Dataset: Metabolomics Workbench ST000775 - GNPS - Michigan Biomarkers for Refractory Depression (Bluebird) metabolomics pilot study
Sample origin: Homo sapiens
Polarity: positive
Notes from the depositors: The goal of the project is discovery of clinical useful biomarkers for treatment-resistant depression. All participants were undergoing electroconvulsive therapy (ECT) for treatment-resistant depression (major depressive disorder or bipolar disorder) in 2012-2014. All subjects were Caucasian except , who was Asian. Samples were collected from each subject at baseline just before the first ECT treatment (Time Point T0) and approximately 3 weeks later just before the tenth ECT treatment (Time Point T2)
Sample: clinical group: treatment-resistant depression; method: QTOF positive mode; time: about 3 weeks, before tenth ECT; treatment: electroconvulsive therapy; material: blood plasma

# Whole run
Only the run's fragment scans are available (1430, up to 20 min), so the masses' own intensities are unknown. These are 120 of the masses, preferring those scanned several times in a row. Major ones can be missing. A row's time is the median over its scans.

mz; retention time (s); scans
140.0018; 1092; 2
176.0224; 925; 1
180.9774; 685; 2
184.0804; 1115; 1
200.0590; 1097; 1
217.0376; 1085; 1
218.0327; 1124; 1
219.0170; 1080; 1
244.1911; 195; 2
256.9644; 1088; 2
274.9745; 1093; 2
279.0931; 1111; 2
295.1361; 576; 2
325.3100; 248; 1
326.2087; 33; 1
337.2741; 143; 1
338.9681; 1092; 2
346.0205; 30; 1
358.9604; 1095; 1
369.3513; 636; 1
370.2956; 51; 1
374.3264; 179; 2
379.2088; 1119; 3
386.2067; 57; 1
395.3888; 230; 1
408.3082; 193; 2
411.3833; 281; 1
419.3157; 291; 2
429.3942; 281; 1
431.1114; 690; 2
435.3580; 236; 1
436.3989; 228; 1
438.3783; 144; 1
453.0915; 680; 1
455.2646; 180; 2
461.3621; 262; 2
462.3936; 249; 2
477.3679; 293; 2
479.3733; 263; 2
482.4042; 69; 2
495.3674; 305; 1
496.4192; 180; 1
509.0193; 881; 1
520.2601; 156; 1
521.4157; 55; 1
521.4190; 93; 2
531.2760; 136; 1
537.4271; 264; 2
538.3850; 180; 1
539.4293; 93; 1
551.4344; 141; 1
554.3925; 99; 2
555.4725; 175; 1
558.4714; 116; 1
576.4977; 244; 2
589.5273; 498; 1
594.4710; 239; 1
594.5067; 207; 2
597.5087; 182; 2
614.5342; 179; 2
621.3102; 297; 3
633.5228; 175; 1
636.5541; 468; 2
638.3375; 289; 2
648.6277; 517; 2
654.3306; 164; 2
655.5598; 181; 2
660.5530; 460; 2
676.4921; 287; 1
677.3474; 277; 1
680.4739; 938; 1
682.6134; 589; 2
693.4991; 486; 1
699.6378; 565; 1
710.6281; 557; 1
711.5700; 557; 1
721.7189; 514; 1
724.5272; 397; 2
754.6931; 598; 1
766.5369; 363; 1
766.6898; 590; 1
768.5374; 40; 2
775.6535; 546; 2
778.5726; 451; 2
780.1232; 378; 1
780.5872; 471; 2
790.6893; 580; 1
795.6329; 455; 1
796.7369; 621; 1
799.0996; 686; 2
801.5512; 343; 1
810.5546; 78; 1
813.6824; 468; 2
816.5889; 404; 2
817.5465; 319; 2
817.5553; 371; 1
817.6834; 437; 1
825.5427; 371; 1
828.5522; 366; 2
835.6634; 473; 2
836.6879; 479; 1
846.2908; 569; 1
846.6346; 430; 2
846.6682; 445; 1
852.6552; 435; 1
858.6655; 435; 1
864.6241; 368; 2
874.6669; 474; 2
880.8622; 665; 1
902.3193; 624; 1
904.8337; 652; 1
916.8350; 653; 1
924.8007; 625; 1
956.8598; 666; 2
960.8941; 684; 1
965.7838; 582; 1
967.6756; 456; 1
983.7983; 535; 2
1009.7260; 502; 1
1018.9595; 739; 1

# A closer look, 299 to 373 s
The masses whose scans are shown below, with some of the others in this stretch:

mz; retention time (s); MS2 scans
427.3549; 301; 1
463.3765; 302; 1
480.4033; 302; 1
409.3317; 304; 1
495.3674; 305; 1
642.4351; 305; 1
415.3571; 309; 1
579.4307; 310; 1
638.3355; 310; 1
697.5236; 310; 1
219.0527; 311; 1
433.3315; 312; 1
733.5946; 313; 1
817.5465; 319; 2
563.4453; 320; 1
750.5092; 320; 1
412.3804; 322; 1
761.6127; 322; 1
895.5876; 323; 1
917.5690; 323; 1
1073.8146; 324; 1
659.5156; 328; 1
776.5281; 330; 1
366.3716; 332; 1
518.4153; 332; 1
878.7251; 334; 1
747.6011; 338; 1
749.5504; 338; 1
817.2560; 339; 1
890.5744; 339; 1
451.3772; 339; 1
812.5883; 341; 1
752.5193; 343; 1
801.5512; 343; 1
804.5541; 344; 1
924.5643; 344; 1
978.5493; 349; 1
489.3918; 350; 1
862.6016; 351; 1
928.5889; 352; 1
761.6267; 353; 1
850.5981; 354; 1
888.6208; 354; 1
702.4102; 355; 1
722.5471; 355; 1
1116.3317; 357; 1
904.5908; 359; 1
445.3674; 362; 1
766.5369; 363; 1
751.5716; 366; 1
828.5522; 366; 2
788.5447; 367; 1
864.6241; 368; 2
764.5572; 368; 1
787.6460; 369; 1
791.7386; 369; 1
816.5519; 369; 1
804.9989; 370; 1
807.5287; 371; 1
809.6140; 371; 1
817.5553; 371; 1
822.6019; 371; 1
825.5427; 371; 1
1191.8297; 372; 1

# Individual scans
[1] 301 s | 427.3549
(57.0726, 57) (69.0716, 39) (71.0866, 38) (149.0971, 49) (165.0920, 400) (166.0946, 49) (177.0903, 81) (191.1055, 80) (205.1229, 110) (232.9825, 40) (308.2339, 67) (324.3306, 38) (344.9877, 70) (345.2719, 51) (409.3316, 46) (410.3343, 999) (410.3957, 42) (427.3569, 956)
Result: Tentative composition C29H47O2+. This scan alone may not settle the call.

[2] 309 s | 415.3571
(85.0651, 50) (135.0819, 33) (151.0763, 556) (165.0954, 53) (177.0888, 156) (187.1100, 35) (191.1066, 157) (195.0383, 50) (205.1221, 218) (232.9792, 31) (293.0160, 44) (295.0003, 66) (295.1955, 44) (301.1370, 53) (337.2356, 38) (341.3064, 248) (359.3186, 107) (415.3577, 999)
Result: The ion is C28H47O2+. This scan alone may not settle the call.
Structure candidates for C28H46O2 [M+H]+, most likely first: 0.14 CC(C)=CCCC(C)CCCC(C)CCCC1(C)CCc2cc(O)c(C)c(C)c2O1; 0.06 CC(C)=CCCC(C)CCCC(C)CCCC1(C)CCc2c(C)c(O)cc(C)c2O1; 0.80 not listed
Peaks: 85.0651 = C5H9O+; 135.0819 = C9H11O+; 151.0763 = C9H11O2+; 191.1066 = C12H15O2+; 205.1221 = C13H17O2+; 415.3577 = C28H47O2+ precursor

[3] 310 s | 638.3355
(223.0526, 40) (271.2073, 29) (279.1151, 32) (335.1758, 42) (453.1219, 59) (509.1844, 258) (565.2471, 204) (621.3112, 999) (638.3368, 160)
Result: Tentative composition C33H54NO7P2+.
Structure candidates for C33H50O7P2 [M+NH4]+, most likely first: 0.39 CC(C)(C)c1ccc(OP2OCC3(CO2)COP(=O)(Oc2ccc(C(C)(C)C)cc2C(C)(C)C)OC3)c(C(C)(C)C)c1; 0.61 not listed
Peaks: 453.1219 = C21H27O7P2+; 509.1844 = C25H35O7P2+; 565.2471 = C29H43O7P2+; 621.3112 = C33H51O7P2+; 638.3368 = C33H54NO7P2+ precursor

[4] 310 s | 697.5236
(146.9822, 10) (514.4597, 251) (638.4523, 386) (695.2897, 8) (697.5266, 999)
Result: [M+Na]+ of SM 32:1;O2, C37H75N2O6P.
Peaks: 514.4597 = C32H61NNaO2+; 638.4523 = C34H66NNaO6P+; 697.5266 = C37H75N2NaO6P+ precursor

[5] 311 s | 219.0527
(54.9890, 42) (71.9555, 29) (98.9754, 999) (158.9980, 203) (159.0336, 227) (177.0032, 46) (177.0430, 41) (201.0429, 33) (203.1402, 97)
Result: Likely metal adduct ion.

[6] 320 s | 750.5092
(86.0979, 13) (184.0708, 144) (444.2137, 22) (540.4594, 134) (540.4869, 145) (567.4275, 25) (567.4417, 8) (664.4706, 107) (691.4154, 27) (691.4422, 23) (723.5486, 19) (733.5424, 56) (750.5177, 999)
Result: Mass differences fit C3H9N to 691.4422. Low-mass fragments fit 86.0979 C5H12N+. No confident formula. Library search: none.

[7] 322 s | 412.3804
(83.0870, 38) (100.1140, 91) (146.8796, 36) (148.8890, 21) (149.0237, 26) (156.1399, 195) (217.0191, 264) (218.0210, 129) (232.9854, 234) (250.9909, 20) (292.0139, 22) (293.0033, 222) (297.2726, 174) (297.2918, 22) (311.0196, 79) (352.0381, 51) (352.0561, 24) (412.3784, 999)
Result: Low-mass fragments fit 156.1399 C9H18NO+, 83.0870 C6H11+. No confident formula. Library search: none.

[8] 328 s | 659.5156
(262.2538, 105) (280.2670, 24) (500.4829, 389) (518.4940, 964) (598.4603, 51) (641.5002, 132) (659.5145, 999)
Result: Tentative composition C36H72N2O6P+. This scan alone may not settle the call.
Peaks: 262.2538 = C18H32N+; 500.4829 = C34H62NO+; 518.4940 = C34H64NO2+; 598.4603 = C34H65NO5P+; 641.5002 = C36H70N2O5P+; 659.5145 = C36H72N2O6P+ precursor

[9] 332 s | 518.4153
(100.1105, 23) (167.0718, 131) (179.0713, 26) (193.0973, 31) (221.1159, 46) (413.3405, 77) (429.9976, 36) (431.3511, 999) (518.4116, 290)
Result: Formula candidates: C27H56N3O6+, score 0.46. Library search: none.

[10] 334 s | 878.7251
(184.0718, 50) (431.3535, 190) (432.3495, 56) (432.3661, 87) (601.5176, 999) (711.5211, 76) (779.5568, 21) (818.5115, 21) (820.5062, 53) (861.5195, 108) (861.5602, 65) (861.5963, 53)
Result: Tentative composition C56H96NO6+. This ion alone may not settle the call.
Peaks: 431.3535 = C28H47O3+; 432.3495 = C27H46NO3+; 432.3661 = C31H46N+; 601.5176 = C39H69O4+

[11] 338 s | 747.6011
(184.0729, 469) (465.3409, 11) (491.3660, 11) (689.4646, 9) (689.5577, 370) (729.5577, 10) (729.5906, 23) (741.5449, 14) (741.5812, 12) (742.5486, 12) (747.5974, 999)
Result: Formula candidates: C41H84N2O7P+, score 0.48. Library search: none.

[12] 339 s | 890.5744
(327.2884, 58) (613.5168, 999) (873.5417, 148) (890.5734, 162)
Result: C46H85NO13P+; most likely C46H81O13P as [M+NH4]+. No structure assigned. Likely class: Glycerophospholipids.
Peaks: 327.2884 = C20H39O3+; 890.5734 = C46H85NO13P+ precursor

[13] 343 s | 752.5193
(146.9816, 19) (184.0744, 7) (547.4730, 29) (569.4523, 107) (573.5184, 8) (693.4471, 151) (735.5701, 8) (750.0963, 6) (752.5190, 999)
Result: C40H76NNaO8P+; most likely C40H76NO8P as [M+Na]+. No structure assigned. Likely class: Glycerophospholipids.
Peaks: 146.9816 = C2H5NaO4P+; 693.4471 = C37H67NaO8P+; 752.5190 = C40H76NNaO8P+ precursor

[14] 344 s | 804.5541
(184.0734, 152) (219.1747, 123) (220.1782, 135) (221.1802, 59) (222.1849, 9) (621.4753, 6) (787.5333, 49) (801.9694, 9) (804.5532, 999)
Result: Fragments are those of a phosphatidylcholine. Mass fits PC 38:7, C46H78NO8P, as [M+H]+. Only the total of carbons and double bonds is known.
Peaks: 184.0734 = C5H15NO4P+; 219.1747 = C15H23O+; 787.5333 = C46H76O8P+; 804.5532 = C46H79NO8P+ precursor

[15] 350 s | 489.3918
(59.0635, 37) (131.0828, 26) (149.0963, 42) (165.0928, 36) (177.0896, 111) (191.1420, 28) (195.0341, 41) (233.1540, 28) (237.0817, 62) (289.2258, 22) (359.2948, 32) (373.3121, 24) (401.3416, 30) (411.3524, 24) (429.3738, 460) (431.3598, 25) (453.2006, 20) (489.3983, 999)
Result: Tentative composition C31H53O4+.
Peaks: 149.0963 = C10H13O+; 165.0928 = C10H13O2+; 233.1540 = C15H21O2+; 359.2948 = C24H39O2+; 373.3121 = C25H41O2+; 401.3416 = C27H45O2+; 429.3738 = C29H49O2+; 489.3983 = C31H53O4+ precursor

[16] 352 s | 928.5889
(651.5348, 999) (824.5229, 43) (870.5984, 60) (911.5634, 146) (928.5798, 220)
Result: PI 40:6, C49H83O13P, [M+NH4]+; phosphatidylinositol by its class-specific fragments.
Peaks: 911.5634 = C49H84O13P+

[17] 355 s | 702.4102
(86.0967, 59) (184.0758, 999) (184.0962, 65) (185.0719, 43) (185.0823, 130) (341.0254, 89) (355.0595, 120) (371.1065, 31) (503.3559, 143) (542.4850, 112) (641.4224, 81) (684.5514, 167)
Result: Formula only (level 4): ion C39H61NO8P+; adduct uncertain.
Peaks: 86.0967 = C5H12N+; 184.0758 = C12H10NO+; 184.0962 = C9H14NO3+; 185.0823 = C9H13O4+; 503.3559 = C34H47O3+

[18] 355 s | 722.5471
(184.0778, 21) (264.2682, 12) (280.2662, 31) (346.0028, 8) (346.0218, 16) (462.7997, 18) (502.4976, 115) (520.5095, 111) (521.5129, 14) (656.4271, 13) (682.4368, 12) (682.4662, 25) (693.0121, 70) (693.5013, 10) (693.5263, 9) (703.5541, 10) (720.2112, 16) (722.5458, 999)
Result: Tentative composition C40H78NNaO6P+. This ion alone may not settle the call.
Peaks: 280.2662 = C18H34NO+; 693.5263 = C39H75NaO6P+; 722.5458 = C40H78NNaO6P+ precursor

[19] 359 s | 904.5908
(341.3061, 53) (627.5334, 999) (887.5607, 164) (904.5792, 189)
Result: C47H87NO13P+; most likely C47H83O13P as [M+NH4]+. No structure assigned. Likely class: Glycerophospholipids.
Peaks: 341.3061 = C21H41O3+; 627.5334 = C41H71O4+

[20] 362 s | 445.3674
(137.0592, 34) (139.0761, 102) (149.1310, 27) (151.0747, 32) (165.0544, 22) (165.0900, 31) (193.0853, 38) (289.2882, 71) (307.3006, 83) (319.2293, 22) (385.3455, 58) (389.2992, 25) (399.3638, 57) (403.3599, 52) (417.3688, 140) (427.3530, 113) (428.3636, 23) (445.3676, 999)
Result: The ion is C29H49O3+.
Peaks: 137.0592 = C8H9O2+; 139.0761 = C8H11O2+; 151.0747 = C9H11O2+; 165.0544 = C9H9O3+; 193.0853 = C11H13O3+; 289.2882 = C21H37+; 307.3006 = C21H39O+; 319.2293 = C20H31O3+; 385.3455 = C27H45O+; 399.3638 = C28H47O+; 403.3599 = C27H47O2+; 428.3636 = C29H48O2+•; 445.3676 = C29H49O3+ precursor

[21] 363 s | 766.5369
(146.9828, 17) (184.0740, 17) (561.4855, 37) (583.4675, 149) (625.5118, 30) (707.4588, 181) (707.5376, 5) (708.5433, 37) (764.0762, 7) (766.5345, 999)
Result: The ion is C41H78NNaO8P+.

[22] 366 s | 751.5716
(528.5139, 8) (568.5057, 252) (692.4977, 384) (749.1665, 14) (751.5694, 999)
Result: [M+Na]+ of SM 36:2;O2, C41H81N2O6P.
Peaks: 692.4977 = C38H72NNaO6P+; 751.5694 = C41H81N2NaO6P+ precursor

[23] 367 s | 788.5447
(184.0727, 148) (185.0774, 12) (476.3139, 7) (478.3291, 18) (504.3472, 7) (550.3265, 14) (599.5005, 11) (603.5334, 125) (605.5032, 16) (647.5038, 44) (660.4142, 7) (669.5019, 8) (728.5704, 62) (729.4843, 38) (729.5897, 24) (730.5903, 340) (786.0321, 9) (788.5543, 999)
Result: PS 36:2, C42H78NO10P, [M+H]+; phosphatidylserine by its class-specific fragments.
Peaks: 478.3291 = C24H49NO6P+; 603.5334 = C39H71O4+; 647.5038 = C36H72O7P+; 788.5543 = C42H79NO10P+ precursor

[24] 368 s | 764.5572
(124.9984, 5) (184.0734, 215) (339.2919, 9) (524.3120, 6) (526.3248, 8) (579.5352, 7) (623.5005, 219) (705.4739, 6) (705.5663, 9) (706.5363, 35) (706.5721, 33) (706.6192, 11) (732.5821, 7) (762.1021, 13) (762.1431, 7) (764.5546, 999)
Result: Lipid: PC O-36:6 (C44H78NO7P, [M+H]+). Sum composition; the individual chains are not resolved.
Peaks: 184.0734 = C5H15NO4P+; 339.2919 = C21H39O3+; 706.5363 = C42H75O6P+•; 764.5546 = C44H79NO7P+ precursor

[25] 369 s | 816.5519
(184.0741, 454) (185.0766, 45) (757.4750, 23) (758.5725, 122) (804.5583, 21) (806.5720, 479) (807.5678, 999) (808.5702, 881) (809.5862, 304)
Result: Tentative composition C45H80NNaO8P+. This spectrum alone may not be enough to confirm it. Some main peaks are unassigned, so the spectrum may be mixed.

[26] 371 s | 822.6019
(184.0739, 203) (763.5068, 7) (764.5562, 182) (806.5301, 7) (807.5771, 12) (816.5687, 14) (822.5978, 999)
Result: The ion is best explained as C47H85NO8P+.
Peaks: 184.0739 = C5H15NO4P+; 764.5562 = C44H79NO7P+; 822.5978 = C47H85NO8P+ precursor

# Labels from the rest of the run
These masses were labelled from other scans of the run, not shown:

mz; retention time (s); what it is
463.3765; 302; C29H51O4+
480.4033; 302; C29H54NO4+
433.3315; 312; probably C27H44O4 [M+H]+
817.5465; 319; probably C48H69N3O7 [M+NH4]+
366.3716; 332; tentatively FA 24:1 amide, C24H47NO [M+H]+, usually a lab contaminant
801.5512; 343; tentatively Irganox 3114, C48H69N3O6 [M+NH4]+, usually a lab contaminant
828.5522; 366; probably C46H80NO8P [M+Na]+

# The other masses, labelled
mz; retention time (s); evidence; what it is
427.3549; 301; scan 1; tentatively C29H47O2+
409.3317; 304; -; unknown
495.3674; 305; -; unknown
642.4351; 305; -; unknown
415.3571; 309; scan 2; probably C28H47O2+
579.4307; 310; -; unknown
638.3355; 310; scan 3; tentatively C33H54NO7P2+
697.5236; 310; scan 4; SM 32:1;O2, C37H75N2O6P [M+Na]+
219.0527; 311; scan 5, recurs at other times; probably a metal adduct ion (perhaps background, or a peak's tail)
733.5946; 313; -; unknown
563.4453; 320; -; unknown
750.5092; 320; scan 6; unknown
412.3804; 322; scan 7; unknown
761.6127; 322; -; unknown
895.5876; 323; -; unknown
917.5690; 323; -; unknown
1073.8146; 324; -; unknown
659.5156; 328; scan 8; tentatively C36H72N2O6P+
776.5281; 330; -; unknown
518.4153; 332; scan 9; unknown
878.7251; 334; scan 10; tentatively C56H96NO6+
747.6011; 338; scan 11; unknown
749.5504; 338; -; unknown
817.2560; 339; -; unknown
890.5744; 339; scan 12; probably C46H81O13P [M+NH4]+
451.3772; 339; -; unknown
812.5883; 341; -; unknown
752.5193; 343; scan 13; probably C40H76NO8P [M+Na]+
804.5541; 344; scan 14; PC 38:7, C46H78NO8P [M+H]+
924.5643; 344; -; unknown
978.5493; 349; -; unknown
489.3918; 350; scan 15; tentatively C31H53O4+
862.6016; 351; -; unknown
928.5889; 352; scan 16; PI 40:6, C49H83O13P [M+NH4]+
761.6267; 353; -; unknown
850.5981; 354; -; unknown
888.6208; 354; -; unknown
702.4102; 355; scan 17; C39H61NO8P+
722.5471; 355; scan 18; tentatively C40H78NNaO6P+
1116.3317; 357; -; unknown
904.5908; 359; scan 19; probably C47H83O13P [M+NH4]+
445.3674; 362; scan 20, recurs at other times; C29H49O3+ (perhaps background, or a peak's tail)
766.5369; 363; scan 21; probably C41H78NNaO8P+
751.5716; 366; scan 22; SM 36:2;O2, C41H81N2O6P [M+Na]+
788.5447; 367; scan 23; PS 36:2, C42H78NO10P [M+H]+
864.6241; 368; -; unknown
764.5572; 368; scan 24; PC O-36:6, C44H78NO7P [M+H]+
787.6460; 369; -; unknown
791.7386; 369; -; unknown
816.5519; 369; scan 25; tentatively C45H80NNaO8P+ (the spectrum may be mixed)
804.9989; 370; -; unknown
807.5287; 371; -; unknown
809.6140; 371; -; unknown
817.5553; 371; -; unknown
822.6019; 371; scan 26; C47H85NO8P+
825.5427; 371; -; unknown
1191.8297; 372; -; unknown